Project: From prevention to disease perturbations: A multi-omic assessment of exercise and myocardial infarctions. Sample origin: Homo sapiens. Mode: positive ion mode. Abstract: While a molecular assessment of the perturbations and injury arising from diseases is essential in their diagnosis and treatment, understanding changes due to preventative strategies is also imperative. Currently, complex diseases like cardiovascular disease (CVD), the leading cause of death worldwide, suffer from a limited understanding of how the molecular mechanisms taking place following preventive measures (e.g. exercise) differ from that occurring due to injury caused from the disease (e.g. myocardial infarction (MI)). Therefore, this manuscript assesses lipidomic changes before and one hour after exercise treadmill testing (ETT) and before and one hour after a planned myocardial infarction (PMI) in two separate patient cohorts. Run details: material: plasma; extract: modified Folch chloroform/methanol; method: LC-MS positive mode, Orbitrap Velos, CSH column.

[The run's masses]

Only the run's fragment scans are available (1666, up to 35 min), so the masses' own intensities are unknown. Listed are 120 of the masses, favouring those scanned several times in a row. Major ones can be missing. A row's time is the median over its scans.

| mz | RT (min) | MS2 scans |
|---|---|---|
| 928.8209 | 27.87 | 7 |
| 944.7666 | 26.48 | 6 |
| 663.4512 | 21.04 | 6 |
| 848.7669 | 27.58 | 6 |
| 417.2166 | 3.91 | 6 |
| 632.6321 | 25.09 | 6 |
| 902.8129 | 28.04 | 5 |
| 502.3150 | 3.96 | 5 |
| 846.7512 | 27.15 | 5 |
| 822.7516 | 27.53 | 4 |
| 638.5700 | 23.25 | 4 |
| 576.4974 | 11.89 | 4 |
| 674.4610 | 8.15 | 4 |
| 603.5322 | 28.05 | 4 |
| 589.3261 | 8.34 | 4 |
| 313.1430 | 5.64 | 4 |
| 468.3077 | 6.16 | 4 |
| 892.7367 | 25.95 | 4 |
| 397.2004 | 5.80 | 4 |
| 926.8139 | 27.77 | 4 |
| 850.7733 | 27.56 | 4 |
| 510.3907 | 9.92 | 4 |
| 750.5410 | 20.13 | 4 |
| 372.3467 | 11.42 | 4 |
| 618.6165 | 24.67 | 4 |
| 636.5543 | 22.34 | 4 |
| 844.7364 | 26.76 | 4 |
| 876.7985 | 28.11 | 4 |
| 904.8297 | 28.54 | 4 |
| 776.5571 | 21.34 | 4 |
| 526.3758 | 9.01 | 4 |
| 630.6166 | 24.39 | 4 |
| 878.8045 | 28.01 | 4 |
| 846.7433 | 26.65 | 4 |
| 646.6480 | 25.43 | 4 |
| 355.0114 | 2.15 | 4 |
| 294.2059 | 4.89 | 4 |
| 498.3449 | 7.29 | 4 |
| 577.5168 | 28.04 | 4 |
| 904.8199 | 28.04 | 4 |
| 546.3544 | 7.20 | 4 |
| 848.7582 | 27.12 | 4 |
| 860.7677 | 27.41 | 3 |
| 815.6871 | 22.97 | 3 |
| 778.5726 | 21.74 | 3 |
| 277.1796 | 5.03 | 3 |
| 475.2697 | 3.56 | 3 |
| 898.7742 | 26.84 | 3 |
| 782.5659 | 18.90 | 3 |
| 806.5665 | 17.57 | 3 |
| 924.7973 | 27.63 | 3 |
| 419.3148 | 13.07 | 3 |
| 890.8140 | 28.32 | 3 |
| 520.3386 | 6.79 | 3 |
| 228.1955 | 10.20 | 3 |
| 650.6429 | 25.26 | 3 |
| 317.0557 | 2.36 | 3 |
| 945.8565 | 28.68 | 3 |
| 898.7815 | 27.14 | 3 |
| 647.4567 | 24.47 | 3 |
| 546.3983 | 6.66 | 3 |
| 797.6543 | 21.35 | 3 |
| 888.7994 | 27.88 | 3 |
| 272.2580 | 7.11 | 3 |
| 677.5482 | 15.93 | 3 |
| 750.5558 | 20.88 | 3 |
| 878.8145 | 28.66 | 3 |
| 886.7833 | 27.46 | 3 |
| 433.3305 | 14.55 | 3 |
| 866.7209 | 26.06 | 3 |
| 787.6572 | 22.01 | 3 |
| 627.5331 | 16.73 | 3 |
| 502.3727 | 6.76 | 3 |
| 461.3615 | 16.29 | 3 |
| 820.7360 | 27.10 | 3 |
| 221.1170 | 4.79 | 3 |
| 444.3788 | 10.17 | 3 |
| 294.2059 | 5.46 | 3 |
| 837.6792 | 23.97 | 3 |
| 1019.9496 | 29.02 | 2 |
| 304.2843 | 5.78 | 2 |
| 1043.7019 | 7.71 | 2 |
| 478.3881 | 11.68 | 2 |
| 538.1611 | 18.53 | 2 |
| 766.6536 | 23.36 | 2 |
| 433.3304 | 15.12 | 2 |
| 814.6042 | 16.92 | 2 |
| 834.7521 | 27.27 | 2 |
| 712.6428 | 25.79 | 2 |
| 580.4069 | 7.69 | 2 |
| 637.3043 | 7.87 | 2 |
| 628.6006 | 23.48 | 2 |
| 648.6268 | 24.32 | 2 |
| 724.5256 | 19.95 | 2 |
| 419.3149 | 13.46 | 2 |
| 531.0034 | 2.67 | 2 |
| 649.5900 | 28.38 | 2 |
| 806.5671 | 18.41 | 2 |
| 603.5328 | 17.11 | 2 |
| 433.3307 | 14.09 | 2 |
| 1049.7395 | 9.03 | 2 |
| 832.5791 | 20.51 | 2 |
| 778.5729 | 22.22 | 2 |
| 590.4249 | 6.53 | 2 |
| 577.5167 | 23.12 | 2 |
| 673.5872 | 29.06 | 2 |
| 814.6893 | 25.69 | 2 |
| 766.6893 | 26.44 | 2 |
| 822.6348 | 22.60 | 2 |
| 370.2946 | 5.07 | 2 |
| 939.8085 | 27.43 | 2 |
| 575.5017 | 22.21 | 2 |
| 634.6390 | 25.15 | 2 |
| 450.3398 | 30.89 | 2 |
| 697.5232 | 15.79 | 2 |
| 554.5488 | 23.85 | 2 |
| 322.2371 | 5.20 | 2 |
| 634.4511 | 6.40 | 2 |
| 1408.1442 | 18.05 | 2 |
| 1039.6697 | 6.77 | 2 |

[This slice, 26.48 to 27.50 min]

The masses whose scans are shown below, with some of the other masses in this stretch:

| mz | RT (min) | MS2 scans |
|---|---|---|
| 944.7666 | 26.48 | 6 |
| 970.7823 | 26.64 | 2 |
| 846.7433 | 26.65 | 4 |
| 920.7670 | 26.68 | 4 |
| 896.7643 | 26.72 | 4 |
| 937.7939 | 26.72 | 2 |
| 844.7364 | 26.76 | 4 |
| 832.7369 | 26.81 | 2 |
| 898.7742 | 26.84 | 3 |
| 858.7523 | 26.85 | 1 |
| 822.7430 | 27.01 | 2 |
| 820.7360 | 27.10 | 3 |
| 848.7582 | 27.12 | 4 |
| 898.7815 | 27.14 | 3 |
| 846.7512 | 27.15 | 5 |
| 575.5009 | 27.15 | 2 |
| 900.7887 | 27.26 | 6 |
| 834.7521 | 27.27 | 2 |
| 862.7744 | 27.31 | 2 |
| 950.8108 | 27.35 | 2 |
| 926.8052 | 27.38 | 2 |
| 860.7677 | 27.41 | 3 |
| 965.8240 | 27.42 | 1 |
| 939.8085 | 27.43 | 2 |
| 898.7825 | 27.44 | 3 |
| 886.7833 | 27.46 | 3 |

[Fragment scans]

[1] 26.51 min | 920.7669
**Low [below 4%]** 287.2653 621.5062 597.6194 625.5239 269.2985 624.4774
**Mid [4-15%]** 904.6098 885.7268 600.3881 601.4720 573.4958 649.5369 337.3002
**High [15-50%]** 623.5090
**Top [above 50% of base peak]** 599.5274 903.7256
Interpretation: Best ion formula, uncertain: C59H102NO6+. A better scan would help confirm this.
Annotated peaks:
599.5274 C39H69NO3+•
623.5090 C37H69NO6+•
649.5369 C40H73O6+

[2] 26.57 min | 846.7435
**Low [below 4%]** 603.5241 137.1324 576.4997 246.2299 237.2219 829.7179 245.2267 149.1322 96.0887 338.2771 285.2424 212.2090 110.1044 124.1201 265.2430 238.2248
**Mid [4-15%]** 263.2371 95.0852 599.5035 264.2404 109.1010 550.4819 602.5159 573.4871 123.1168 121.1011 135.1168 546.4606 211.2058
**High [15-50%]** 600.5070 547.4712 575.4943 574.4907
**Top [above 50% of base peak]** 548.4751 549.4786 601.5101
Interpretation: The ion is C53H98NO6+. The selected precursor is its M+2 isotope peak.

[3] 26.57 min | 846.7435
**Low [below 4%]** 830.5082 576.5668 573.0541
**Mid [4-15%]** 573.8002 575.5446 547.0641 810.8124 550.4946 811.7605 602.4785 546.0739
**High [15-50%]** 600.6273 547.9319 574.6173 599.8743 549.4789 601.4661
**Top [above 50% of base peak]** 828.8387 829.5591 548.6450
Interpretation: Best ion formula, uncertain: C53H98NO6+. The selected precursor is its M+2 isotope peak.

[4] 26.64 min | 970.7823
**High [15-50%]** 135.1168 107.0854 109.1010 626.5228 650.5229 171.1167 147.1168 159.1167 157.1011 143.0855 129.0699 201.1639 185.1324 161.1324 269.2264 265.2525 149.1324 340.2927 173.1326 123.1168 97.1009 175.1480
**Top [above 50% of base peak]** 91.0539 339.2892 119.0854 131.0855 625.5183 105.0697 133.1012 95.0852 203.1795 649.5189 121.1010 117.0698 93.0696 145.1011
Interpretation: Level 3: TG 60:11 | C63H100O6 | [M+NH4]+.
Annotated peaks:
91.0539 C7H7+
93.0696 C7H9+
95.0852 C7H11+
97.1009 C7H13+
105.0697 C8H9+
107.0854 C8H11+
109.1010 C8H13+
117.0698 C9H9+
119.0854 C9H11+
121.1010 C9H13+
123.1168 C9H15+
129.0699 C10H9+
131.0855 C10H11+
133.1012 C10H13+
135.1168 C10H15+
143.0855 C11H11+
145.1011 C11H13+
147.1168 C11H15+
149.1324 C11H17+
157.1011 C12H13+
159.1167 C12H15+
161.1324 C12H17+
171.1167 C13H15+
173.1326 C13H17+
175.1480 C13H19+
185.1324 C14H17+
201.1639 C15H21+
203.1795 C15H23+
265.2525 C18H33O+
269.2264 C20H29+
339.2892 C21H39O3+
625.5183 C41H69O4+
649.5189 C43H69O4+

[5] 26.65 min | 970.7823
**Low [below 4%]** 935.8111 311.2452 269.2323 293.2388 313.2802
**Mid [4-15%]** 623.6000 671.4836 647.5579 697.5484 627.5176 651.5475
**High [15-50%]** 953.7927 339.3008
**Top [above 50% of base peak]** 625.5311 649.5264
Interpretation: The ion is C63H104NO6+.
Annotated peaks:
623.6000 C43H77NO+•
625.5311 C45H69O+
647.5579 C41H75O5+
649.5264 C39H71NO6+•
651.5475 C47H71O+

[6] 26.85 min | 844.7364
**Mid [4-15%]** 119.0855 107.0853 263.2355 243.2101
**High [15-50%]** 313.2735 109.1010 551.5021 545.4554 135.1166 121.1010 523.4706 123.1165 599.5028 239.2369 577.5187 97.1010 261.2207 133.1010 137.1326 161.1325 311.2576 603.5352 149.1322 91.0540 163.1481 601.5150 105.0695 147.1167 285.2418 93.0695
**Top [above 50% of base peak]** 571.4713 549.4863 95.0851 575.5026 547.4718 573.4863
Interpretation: Lipid: TG 50:4 (C53H94O6, [M+NH4]+).
Annotated peaks:
91.0540 C7H7+
93.0695 C7H9+
95.0851 C7H11+
97.1010 C7H13+
105.0695 C8H9+
107.0853 C8H11+
109.1010 C8H13+
119.0855 C9H11+
121.1010 C9H13+
123.1165 C9H15+
133.1010 C10H13+
135.1166 C10H15+
137.1326 C10H17+
147.1167 C11H15+
149.1322 C11H17+
161.1325 C12H17+
163.1481 C12H19+
239.2369 C16H31O+
243.2101 C18H27+
261.2207 C18H29O+
285.2418 C17H33O3+
311.2576 C19H35O3+
313.2735 C19H37O3+
523.4706 C33H63O4+
545.4554 C35H61O4+
547.4718 C35H63O4+
549.4863 C35H65O4+
551.5021 C35H67O4+
571.4713 C37H63O4+
573.4863 C37H65O4+
575.5026 C37H67O4+
577.5187 C37H69O4+
599.5028 C39H67O4+
603.5352 C39H71O4+

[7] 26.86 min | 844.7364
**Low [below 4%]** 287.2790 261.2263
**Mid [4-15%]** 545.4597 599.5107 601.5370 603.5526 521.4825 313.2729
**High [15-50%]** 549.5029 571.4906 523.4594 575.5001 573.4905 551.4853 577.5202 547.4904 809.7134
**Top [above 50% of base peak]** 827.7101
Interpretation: The ion is C53H98NO6+. Class: Glycerolipids.
Annotated peaks:
313.2729 C19H37O3+
547.4904 C32H67O6+
571.4906 C34H67O6+
577.5202 C37H69O4+
827.7101 C53H95O6+ (loss of NH3)

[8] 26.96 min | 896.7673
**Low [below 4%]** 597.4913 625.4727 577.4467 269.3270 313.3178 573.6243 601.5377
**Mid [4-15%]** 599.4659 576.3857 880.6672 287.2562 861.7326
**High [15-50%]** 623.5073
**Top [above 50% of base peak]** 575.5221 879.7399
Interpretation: Best ion formula, uncertain: C57H102NO6+.
Annotated peaks:
575.5221 C34H71O6+
599.4659 C38H63O5+
861.7326 C57H97O5+ (loss of H2O + NH3)
879.7399 C57H99O6+ (loss of NH3)

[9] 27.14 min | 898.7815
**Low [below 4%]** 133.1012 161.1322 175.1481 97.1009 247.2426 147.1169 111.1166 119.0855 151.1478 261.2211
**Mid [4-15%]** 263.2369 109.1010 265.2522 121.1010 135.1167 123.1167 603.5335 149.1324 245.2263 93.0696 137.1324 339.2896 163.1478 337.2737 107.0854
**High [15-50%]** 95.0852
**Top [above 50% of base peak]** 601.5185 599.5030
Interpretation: Lipid: TG 54:5 (C57H100O6, [M+NH4]+). Sum composition; the individual chains are not resolved.
Annotated peaks:
93.0696 C7H9+
95.0852 C7H11+
107.0854 C8H11+
109.1010 C8H13+
121.1010 C9H13+
123.1167 C9H15+
135.1167 C10H15+
137.1324 C10H17+
149.1324 C11H17+
163.1478 C12H19+
245.2263 C18H29+
263.2369 C18H31O+
265.2522 C18H33O+
337.2737 C21H37O3+
339.2896 C21H39O3+
599.5030 C39H67O4+
601.5185 C39H69O4+
603.5335 C39H71O4+

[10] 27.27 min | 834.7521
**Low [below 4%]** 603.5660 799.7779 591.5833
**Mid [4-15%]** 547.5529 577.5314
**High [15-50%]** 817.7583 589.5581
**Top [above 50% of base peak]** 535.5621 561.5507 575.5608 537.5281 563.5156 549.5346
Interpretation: Best ion formula, uncertain: C52H100NO6+.

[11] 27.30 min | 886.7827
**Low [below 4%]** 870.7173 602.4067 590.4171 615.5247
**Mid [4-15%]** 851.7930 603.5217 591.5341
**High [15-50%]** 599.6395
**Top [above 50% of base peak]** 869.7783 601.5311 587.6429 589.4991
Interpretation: Best ion formula, uncertain: C56H104NO6+.

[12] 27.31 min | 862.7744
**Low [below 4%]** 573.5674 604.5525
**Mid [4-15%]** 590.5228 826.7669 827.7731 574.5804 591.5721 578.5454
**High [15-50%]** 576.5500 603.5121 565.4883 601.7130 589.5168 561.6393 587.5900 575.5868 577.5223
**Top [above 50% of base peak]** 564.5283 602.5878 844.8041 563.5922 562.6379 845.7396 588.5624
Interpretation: Best ion formula, uncertain: C54H102NO6+. The selected precursor is its M+2 isotope peak.

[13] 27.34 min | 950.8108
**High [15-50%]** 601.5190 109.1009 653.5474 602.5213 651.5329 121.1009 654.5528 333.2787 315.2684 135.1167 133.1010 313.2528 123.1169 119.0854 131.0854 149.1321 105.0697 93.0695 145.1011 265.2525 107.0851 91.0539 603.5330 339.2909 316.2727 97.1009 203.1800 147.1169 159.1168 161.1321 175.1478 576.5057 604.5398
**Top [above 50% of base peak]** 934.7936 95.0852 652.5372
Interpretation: The ion is C61H108NO6+. Class: Glycerolipids.
Annotated peaks:
91.0539 C7H7+
93.0695 C7H9+
95.0852 C7H11+
97.1009 C7H13+
105.0697 C8H9+
107.0851 C8H11+
109.1009 C8H13+
119.0854 C9H11+
121.1009 C9H13+
123.1169 C9H15+
131.0854 C10H11+
133.1010 C10H13+
135.1167 C10H15+
145.1011 C11H13+
147.1169 C11H15+
149.1321 C11H17+
159.1168 C12H15+
161.1321 C12H17+
175.1478 C13H19+
203.1800 C15H23+
265.2525 C18H33O+
313.2528 C22H33O+
315.2684 C22H35O+
333.2787 C22H37O2+
339.2909 C24H37N+•
601.5190 C39H69O4+
603.5330 C39H71O4+
604.5398 C39H72O4+•
651.5329 C43H71O4+
653.5474 C43H73O4+
934.7936 C61H106O6+•

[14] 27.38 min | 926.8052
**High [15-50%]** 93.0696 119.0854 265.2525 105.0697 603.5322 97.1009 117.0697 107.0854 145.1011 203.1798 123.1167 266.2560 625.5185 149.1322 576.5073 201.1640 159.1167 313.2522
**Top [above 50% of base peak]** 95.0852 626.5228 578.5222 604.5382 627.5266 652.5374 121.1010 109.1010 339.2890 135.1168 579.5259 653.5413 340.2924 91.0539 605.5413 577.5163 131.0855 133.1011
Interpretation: Best ion formula, uncertain: C59H106NO6+.

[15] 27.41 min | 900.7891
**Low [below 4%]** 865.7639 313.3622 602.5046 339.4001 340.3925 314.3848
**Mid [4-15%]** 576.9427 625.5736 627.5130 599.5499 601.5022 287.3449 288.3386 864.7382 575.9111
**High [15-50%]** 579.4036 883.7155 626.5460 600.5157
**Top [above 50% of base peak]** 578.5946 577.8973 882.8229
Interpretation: The ion is C57H104NO6+. The selected precursor is its M+2 isotope peak.

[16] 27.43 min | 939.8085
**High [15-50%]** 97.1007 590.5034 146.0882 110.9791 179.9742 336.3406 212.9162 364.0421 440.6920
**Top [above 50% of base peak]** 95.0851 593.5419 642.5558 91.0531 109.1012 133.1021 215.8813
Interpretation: Best ion formula, uncertain: C59H107N2O6+. This ion alone may not settle the call.

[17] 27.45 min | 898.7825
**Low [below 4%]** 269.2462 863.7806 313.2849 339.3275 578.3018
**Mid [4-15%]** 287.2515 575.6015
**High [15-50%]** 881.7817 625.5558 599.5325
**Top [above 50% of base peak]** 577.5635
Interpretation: Best ion formula, uncertain: C57H104NO6+.

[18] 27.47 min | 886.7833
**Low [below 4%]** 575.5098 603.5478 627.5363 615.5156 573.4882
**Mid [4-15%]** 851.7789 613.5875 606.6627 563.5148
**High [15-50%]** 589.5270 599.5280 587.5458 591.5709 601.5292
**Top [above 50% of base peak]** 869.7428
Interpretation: The ion is C56H104NO6+. Class: Glycerolipids. A better scan would help confirm this.
Annotated peaks:
591.5709 C39H75O3+
599.5280 C39H69NO3+•

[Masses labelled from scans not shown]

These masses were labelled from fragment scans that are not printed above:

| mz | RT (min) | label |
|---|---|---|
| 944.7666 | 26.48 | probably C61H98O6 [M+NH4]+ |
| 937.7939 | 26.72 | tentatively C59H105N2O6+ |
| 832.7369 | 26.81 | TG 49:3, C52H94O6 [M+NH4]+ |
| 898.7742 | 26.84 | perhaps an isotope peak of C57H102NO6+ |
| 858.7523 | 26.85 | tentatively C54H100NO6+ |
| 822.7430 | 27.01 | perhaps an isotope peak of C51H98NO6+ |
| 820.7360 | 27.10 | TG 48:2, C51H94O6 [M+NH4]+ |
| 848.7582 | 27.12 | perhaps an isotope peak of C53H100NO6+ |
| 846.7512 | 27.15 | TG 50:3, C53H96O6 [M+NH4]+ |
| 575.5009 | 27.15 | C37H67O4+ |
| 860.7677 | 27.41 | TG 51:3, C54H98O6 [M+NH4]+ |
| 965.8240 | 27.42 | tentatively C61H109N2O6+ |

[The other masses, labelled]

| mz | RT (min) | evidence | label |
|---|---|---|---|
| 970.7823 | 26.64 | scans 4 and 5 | TG 60:11, C63H100O6 [M+NH4]+ |
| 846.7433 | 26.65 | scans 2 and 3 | perhaps an isotope peak of C53H98NO6+ |
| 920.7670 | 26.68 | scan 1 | tentatively C59H102NO6+ |
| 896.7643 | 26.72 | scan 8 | tentatively C57H102NO6+ |
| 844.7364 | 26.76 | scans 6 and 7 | TG 50:4, C53H94O6 [M+NH4]+ |
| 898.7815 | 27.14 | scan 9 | TG 54:5, C57H100O6 [M+NH4]+ |
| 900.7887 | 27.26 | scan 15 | perhaps an isotope peak of C57H104NO6+ |
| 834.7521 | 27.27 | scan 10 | tentatively C52H100NO6+ |
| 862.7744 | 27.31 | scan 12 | perhaps an isotope peak of C54H102NO6+ |
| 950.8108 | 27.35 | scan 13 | C61H108NO6+ |
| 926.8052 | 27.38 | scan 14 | perhaps an isotope peak of C59H106NO6+ |
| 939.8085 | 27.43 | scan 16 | tentatively C59H107N2O6+ |
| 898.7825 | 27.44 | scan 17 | tentatively C57H104NO6+ |
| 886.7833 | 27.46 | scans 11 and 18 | tentatively C56H104NO6+ |